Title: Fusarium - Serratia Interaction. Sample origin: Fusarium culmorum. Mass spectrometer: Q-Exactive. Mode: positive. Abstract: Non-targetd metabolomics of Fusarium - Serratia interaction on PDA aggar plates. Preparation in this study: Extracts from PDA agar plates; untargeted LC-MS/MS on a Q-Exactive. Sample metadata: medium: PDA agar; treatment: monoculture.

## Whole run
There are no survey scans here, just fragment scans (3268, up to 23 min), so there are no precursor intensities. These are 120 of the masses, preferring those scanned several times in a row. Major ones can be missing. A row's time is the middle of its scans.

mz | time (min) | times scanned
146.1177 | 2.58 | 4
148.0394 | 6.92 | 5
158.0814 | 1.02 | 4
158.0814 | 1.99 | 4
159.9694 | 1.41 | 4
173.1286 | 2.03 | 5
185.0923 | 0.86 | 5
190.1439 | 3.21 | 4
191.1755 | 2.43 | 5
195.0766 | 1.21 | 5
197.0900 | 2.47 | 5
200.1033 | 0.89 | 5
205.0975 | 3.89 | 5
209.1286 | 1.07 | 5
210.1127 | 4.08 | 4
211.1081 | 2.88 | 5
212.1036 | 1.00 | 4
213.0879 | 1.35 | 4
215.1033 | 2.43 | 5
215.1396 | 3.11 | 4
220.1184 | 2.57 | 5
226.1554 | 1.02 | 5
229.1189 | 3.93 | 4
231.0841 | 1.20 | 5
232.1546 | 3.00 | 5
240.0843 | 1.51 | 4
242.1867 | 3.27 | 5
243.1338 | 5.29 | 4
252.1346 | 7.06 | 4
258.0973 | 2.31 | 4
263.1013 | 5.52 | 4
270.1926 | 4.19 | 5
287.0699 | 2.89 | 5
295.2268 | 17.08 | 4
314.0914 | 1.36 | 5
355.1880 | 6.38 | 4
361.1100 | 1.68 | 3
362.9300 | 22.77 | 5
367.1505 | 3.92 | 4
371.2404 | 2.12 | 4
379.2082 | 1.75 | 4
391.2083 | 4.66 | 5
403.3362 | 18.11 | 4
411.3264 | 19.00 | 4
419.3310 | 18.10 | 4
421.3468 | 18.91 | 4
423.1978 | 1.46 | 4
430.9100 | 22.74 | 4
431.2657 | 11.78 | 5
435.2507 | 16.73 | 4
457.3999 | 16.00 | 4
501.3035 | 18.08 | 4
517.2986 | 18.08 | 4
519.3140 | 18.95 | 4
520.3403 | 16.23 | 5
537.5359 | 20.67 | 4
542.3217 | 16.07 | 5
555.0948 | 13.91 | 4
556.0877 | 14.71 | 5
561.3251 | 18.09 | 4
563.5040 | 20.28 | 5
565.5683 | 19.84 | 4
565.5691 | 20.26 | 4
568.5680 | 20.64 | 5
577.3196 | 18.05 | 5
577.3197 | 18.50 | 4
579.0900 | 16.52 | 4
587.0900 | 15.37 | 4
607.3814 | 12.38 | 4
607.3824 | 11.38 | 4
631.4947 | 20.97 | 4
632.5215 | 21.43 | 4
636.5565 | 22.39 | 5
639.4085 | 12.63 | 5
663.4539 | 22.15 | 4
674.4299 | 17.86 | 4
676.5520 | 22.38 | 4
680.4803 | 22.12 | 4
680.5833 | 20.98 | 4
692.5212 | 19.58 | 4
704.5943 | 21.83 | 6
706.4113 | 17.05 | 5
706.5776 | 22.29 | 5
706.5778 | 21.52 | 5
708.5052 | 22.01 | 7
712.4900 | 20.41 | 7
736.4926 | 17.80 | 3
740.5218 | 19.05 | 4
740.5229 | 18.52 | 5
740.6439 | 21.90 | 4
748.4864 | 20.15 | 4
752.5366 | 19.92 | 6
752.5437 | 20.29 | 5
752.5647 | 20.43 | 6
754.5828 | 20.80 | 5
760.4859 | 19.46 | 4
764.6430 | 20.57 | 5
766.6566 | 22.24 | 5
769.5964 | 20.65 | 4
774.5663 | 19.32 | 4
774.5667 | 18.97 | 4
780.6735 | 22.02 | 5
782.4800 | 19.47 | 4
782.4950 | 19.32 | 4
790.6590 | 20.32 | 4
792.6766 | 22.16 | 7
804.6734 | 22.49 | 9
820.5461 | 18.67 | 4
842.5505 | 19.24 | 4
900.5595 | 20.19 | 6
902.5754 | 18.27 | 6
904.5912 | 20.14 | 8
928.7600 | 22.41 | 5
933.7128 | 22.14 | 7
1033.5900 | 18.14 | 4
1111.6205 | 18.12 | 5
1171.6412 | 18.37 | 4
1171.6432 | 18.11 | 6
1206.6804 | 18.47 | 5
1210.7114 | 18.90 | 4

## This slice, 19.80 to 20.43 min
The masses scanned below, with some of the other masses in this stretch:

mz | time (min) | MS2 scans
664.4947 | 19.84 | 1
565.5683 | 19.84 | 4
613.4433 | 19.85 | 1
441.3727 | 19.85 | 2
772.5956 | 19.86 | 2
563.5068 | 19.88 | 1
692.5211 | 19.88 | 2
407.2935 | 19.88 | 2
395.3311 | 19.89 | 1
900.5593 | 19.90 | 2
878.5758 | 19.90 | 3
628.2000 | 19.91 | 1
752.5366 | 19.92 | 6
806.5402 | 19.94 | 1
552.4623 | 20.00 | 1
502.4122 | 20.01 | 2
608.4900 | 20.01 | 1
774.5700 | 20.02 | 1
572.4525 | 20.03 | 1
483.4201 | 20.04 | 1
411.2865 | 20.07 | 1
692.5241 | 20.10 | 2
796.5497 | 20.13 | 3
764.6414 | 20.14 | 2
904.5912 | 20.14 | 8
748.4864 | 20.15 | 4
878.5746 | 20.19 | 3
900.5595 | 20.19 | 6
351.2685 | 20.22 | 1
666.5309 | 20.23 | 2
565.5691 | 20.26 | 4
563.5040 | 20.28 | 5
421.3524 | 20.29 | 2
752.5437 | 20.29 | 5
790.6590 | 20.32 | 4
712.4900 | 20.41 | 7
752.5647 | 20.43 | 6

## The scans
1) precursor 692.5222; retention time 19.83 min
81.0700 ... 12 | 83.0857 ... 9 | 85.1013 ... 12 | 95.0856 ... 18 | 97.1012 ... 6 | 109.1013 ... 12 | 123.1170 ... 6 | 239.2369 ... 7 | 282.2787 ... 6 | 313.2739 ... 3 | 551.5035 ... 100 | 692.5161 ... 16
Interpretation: PE 32:0, C37H74NO8P, [M+H]+; phosphatidylethanolamine by its class-specific fragments. Sum composition; the individual chains are not resolved.
Peak assignments: 692.5161: C37H75NO8P+ (precursor); 551.5035: C35H67O4+; 282.2787: C18H36NO+; 239.2369: C16H31O+; 123.1170: C9H15+; 109.1013: C8H13+; 97.1012: C7H13+; 95.0856: C7H11+; 85.1013: C6H13+; 83.0857: C6H11+; 81.0700: C6H9+

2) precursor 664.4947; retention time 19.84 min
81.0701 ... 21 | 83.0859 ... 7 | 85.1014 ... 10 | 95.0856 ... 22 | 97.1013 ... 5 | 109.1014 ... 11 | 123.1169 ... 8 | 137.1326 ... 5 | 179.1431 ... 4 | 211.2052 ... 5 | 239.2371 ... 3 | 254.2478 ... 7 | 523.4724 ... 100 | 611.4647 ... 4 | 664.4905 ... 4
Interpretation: Lipid: PE 30:0 (C35H70NO8P, [M+H]+). Only the total of carbons and double bonds is known.
Peak assignments: 664.4905: C35H71NO8P+ (precursor); 611.4647: C32H68O8P+; 523.4724: C33H63O4+; 254.2478: C16H32NO+; 211.2052: C14H27O+; 179.1431: C12H19O+; 137.1326: C10H17+; 123.1169: C9H15+; 109.1014: C8H13+; 97.1013: C7H13+; 95.0856: C7H11+; 85.1014: C6H13+; 83.0859: C6H11+; 81.0701: C6H9+

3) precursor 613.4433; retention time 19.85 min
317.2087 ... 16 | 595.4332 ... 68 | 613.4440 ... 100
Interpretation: Ion C36H62NaO6+, likely [M+Na]+ of C36H62O6; structure open.
Peak assignments: 613.4440: C36H62NaO6+ (precursor); 595.4332: C36H60NaO5+; 317.2087: C18H30NaO3+

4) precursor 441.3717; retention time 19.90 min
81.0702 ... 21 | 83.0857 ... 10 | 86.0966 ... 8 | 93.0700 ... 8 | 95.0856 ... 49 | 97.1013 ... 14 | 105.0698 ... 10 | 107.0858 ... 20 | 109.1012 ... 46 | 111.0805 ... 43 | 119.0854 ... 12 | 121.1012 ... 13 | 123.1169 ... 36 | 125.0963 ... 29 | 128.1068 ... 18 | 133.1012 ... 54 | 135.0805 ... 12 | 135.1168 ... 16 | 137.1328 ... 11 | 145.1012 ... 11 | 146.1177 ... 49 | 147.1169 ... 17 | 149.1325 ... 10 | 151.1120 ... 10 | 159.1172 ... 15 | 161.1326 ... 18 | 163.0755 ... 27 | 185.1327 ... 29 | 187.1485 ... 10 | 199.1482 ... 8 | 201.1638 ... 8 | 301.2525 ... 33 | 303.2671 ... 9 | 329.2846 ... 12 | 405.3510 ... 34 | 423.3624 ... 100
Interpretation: The ion is C30H49O2+.
Chance of each structure for C30H48O2 [M+H]+: C=C1C(=CC=C2CCCC3(C)C(C(C)CCCC(O)(CC)CC)=CCC23)CC(O)CC1C, p=0.07; CCCCCCCCC1CCC2(C=O)C3=CCC4C(C)(CCC(O)C4(C)C)C3=CCC12C, p=0.06; other, p=0.87
Peak assignments: 423.3624: C30H47O+; 405.3510: C30H45+; 329.2846: C23H37O+; 303.2671: C21H35O+; 301.2525: C21H33O+; 201.1638: C15H21+; 199.1482: C15H19+; 187.1485: C14H19+; 185.1327: C14H17+; 163.0755: C10H11O2+; 161.1326: C12H17+; 159.1172: C12H15+; 151.1120: C10H15O+; 149.1325: C11H17+; 147.1169: C11H15+; 145.1012: C11H13+; 137.1328: C10H17+; 135.1168: C10H15+; 135.0805: C9H11O+; 133.1012: C10H13+; 125.0963: C8H13O+; 123.1169: C9H15+; 121.1012: C9H13+; 119.0854: C9H11+; 111.0805: C7H11O+; 109.1012: C8H13+; 107.0858: C8H11+; 105.0698: C8H9+; 97.1013: C7H13+; 95.0856: C7H11+; 93.0700: C7H9+; 83.0857: C6H11+; 81.0702: C6H9+

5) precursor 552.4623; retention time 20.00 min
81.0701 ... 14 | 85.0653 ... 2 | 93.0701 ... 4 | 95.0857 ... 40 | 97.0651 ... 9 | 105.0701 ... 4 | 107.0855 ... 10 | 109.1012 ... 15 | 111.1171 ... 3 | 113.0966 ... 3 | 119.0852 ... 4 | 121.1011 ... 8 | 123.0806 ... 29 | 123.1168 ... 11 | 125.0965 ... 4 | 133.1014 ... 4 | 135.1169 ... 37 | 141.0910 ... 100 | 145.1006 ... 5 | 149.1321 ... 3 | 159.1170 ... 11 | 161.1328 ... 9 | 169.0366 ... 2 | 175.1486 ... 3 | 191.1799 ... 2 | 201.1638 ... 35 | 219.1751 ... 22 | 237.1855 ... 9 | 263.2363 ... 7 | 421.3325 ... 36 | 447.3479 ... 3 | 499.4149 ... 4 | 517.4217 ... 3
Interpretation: Ion C33H62NO5+, likely [M+NH4]+ of C33H58O5; structure open.
Peak assignments: 421.3325: C26H45O4+; 263.2363: C18H31O+; 237.1855: C15H25O2+; 219.1751: C15H23O+; 201.1638: C15H21+; 161.1328: C12H17+; 159.1170: C12H15+; 145.1006: C11H13+; 141.0910: C8H13O2+; 135.1169: C10H15+; 125.0965: C8H13O+; 123.1168: C9H15+; 123.0806: C8H11O+; 121.1011: C9H13+; 119.0852: C9H11+; 109.1012: C8H13+; 107.0855: C8H11+; 97.0651: C6H9O+; 95.0857: C7H11+; 81.0701: C6H9+

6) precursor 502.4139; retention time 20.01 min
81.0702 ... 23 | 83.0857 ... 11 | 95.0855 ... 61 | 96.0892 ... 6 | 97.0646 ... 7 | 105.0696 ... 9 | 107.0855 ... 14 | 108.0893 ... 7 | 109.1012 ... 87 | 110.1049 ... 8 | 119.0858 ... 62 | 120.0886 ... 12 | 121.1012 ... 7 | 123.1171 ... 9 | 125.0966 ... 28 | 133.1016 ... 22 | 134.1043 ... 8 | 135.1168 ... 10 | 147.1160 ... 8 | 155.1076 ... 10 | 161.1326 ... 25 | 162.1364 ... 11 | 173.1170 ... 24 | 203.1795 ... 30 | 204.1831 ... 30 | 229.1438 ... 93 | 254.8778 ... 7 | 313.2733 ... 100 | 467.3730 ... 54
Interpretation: Tentative composition C28H56NO6+.
Peak assignments: 467.3730: C28H51O5+; 313.2733: C19H37O3+; 229.1438: C12H21O4+; 203.1795: C15H23+; 173.1170: C9H17O3+; 161.1326: C12H17+; 155.1076: C9H15O2+; 147.1160: C11H15+; 135.1168: C10H15+; 133.1016: C10H13+; 125.0966: C8H13O+; 123.1171: C9H15+; 121.1012: C9H13+; 119.0858: C9H11+; 109.1012: C8H13+; 107.0855: C8H11+; 105.0696: C8H9+; 97.0646: C6H9O+; 95.0855: C7H11+; 83.0857: C6H11+; 81.0702: C6H9+

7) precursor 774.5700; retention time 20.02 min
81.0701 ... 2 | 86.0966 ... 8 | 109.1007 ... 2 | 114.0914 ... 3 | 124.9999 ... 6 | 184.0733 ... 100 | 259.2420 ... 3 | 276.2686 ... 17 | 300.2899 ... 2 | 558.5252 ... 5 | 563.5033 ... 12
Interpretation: Probably PC 34:2;O, C42H80NO9P, as [M+H]+.
Peak assignments: 563.5033: C36H67O4+; 558.5252: C37H68NO2+; 276.2686: C19H34N+; 184.0733: C5H15NO4P+; 124.9999: C2H6O4P+; 86.0966: C5H12N+

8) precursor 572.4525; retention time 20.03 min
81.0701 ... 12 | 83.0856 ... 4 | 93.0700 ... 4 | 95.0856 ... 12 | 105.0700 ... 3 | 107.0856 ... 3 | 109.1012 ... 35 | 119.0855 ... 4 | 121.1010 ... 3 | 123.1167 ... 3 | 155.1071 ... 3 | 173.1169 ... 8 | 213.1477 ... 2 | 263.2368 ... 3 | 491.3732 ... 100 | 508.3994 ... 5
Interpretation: Tentative composition C32H62NO7+.
Peak assignments: 508.3994: C30H54NO5+; 491.3732: C30H51O5+; 173.1169: C9H17O3+; 119.0855: C9H11+; 109.1012: C8H13+; 95.0856: C7H11+; 93.0700: C7H9+; 81.0701: C6H9+

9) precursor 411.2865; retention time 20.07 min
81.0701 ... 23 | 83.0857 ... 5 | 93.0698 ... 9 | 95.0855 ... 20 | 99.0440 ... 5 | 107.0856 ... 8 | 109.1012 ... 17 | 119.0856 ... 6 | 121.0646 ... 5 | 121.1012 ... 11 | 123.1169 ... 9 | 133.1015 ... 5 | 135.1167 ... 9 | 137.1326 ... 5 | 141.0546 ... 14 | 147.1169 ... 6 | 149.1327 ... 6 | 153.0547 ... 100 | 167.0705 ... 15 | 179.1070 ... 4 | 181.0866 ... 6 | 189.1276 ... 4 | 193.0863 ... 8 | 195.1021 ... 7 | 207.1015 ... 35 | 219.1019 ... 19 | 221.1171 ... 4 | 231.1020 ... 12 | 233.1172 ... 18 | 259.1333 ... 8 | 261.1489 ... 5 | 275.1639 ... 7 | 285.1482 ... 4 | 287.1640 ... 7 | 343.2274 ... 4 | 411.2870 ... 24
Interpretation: Fragments with one fitting formula: 153.0547 C8H9O3+, 149.1327 C11H17+, 147.1169 C11H15+, 141.0546 C7H9O3+, 135.1167 C10H15+, 123.1169 C9H15+, 121.1012 C9H13+, 119.0856 C9H11+, 109.1012 C8H13+, 107.0856 C8H11+, 99.0440 C5H7O2+, 95.0855 C7H11+, 93.0698 C7H9+, 83.0857 C6H11+, 81.0701 C6H9+.

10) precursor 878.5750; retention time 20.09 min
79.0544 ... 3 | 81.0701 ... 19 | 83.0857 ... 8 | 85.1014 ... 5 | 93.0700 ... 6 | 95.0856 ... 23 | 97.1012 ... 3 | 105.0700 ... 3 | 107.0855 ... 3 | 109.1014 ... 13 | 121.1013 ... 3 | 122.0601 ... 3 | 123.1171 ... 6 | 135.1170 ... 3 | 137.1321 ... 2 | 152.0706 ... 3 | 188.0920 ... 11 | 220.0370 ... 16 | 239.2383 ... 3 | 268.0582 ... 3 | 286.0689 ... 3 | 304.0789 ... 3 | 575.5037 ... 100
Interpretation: Tentatively CCCCCC=CCC=CCCCCCCCC(=O)OC(COC(=O)CCCCCCCCCCCCCCC)COP(=O)(O)OCCNCC1(O)OCC(O)C(O)C1O or a related isomer (C45H84NO13P, [M+H]+). Likely class: Glycerophospholipids. A better scan would help confirm this.
Peak assignments: 575.5037: C37H67O4+; 220.0370: C7H11NO5P+; 188.0920: C8H14NO4+; 123.1171: C9H15+; 109.1014: C8H13+; 95.0856: C7H11+; 93.0700: C7H9+; 85.1014: C6H13+; 83.0857: C6H11+; 81.0701: C6H9+

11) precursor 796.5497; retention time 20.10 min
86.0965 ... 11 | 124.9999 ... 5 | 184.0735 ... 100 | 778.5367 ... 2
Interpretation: Ion C44H79NO9P+, likely [M+H]+ of C44H78NO9P; structure open. Likely class: Glycerophospholipids.
Peak assignments: 184.0735: C5H15NO4P+; 124.9999: C2H6O4P+; 86.0965: C5H12N+

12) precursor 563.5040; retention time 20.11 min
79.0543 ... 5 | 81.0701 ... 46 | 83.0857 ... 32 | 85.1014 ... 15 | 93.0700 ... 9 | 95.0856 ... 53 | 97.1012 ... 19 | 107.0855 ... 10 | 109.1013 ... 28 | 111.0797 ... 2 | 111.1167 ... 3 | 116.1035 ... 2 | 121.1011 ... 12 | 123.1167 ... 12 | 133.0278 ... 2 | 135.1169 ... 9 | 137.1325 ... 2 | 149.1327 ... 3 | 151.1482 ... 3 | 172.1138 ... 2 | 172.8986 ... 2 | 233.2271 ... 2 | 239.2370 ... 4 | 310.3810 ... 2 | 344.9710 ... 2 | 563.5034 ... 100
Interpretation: Ion C36H67O4+, likely [M+H-H2O]+ of C36H68O5; structure open. Likely class: Glycerolipids.
Peak assignments: 563.5034: C36H67O4+ (precursor); 239.2370: C16H31O+; 233.2271: C17H29+; 151.1482: C11H19+; 149.1327: C11H17+; 135.1169: C10H15+; 123.1167: C9H15+; 121.1011: C9H13+; 111.1167: C8H15+; 111.0797: C7H11O+; 109.1013: C8H13+; 107.0855: C8H11+; 97.1012: C7H13+; 95.0856: C7H11+; 93.0700: C7H9+; 85.1014: C6H13+; 83.0857: C6H11+; 81.0701: C6H9+; 79.0543: C6H7+

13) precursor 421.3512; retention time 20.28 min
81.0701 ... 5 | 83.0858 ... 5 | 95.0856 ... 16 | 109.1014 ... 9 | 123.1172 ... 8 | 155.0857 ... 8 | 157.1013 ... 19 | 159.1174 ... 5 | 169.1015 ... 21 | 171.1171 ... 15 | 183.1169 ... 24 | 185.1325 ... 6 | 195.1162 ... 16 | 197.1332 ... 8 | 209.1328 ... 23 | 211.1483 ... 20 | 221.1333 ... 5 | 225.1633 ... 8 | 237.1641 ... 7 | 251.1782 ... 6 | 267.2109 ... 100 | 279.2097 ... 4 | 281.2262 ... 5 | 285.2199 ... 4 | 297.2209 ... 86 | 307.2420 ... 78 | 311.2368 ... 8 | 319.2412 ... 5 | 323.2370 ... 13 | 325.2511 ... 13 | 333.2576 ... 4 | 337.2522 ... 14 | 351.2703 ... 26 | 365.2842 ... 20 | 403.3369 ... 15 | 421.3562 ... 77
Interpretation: Fragments with one fitting formula: 171.1171 C13H15+, 169.1015 C13H13+, 157.1013 C12H13+, 155.0857 C12H11+, 123.1172 C9H15+, 109.1014 C8H13+, 95.0856 C7H11+, 81.0701 C6H9+.

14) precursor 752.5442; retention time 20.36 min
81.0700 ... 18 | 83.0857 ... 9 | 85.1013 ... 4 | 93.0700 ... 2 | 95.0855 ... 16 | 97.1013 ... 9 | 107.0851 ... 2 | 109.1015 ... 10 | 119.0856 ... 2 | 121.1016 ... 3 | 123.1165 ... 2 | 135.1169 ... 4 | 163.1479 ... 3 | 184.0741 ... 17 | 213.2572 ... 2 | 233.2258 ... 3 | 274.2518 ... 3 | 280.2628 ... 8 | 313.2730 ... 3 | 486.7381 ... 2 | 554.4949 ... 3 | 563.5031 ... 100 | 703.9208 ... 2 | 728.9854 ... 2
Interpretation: [M+NH4]+ of PG 33:1, C39H75O10P (rule-based lipid annotation). Only the total of carbons and double bonds is known.
Peak assignments: 563.5031: C36H67O4+; 280.2628: C18H34NO+; 135.1169: C10H15+; 109.1015: C8H13+; 97.1013: C7H13+; 95.0855: C7H11+; 85.1013: C6H13+; 83.0857: C6H11+; 81.0700: C6H9+

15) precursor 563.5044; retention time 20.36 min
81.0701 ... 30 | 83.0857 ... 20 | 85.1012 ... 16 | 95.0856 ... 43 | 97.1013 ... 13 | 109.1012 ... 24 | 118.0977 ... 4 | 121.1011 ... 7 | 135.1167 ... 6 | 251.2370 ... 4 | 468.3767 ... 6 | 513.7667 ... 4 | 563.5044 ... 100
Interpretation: The ion is C36H67O4+. Likely class: Glycerolipids.
Peak assignments: 563.5044: C36H67O4+ (precursor); 251.2370: C17H31O+; 135.1167: C10H15+; 121.1011: C9H13+; 109.1012: C8H13+; 97.1013: C7H13+; 95.0856: C7H11+; 85.1012: C6H13+; 83.0857: C6H11+; 81.0701: C6H9+

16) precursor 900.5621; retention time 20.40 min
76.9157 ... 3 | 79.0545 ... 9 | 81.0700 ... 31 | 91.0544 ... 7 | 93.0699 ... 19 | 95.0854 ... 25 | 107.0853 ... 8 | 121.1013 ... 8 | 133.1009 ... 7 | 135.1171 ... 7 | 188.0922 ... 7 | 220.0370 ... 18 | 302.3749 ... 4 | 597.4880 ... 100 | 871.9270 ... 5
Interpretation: This mass peaks at the same time as that of scan 10, and together they fit one molecule, C45H84NO13P, as [M+H]+ there and [M+Na]+ here. Going by this scan only: Ion C47H83NO13P+, likely [M+H]+ of C47H82NO13P; structure open.
Chance of each structure for C47H82NO13P [M+H]+: CCC=CCC=CCC=CCCCCCCCC(=O)OC(COC(=O)CCCCCCCC=CCC=CCCCCC)COP(=O)(O)OCCNCC1(O)OCC(O)C(O)C1O (in silico), p=0.17; other, p=0.83
Peak assignments: 220.0370: C7H11NO5P+; 188.0922: C8H14NO4+; 135.1171: C10H15+; 133.1009: C10H13+; 121.1013: C9H13+; 107.0853: C8H11+; 95.0854: C7H11+; 93.0699: C7H9+; 91.0544: C7H7+; 81.0700: C6H9+; 79.0545: C6H7+

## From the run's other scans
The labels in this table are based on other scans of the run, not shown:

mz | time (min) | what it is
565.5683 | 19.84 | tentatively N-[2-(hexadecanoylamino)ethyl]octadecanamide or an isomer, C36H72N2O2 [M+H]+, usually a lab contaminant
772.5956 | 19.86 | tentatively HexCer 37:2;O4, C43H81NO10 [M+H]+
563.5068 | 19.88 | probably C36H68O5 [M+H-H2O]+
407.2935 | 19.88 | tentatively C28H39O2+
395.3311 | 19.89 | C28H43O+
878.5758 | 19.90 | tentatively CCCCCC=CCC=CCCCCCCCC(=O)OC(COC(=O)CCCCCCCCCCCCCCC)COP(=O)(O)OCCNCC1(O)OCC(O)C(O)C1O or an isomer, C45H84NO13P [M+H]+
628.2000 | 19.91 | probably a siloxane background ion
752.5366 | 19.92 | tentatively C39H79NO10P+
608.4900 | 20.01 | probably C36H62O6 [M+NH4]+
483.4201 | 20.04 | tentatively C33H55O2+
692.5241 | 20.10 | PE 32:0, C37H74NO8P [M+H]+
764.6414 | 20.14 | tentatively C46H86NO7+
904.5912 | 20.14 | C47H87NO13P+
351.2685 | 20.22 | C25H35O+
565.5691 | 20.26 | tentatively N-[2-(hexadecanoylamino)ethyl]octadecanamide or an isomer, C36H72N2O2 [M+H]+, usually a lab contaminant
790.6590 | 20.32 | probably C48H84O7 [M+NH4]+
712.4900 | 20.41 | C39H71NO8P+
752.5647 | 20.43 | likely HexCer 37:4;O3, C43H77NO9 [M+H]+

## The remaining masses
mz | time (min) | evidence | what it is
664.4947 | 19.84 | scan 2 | PE 30:0, C35H70NO8P [M+H]+
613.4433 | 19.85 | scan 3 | probably C36H62O6 [M+Na]+
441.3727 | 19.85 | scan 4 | C30H49O2+
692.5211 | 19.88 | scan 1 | PE 32:0, C37H74NO8P [M+H]+
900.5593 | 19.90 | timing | probably [M+Na]+ of the molecule that gives 878.5758 (C45H84NO13P)
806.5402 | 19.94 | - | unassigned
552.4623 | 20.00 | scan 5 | probably C33H58O5 [M+NH4]+
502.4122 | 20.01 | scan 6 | tentatively C28H56NO6+
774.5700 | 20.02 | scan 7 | likely PC 34:2;O, C42H80NO9P [M+H]+
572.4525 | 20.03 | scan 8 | tentatively C32H62NO7+
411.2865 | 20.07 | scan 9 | unassigned
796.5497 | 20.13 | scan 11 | probably C44H78NO9P [M+H]+
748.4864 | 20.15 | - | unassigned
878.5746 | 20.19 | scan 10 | tentatively CCCCCC=CCC=CCCCCCCCC(=O)OC(COC(=O)CCCCCCCCCCCCCCC)COP(=O)(O)OCCNCC1(O)OCC(O)C(O)C1O or an isomer, C45H84NO13P [M+H]+
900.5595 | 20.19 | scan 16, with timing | probably C47H82NO13P [M+H]+, though it may just be [M+Na]+ of the molecule that gives 878.5746 (C45H84NO13P)
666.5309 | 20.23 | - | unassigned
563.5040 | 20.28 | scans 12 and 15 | probably C36H68O5 [M+H-H2O]+
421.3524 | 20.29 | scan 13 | unassigned
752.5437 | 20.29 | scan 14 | PG 33:1 or its isomer BMP, C39H75O10P [M+NH4]+

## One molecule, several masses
- At 19.90 min, 2 masses probably come from one molecule, tentatively CCCCCC=CCC=CCCCCCCCC(=O)OC(COC(=O)CCCCCCCCCCCCCCC)COP(=O)(O)OCCNCC1(O)OCC(O)C(O)C1O or an isomer (C45H84NO13P): 878.5758 [M+H]+ and 900.5593 [M+Na]+.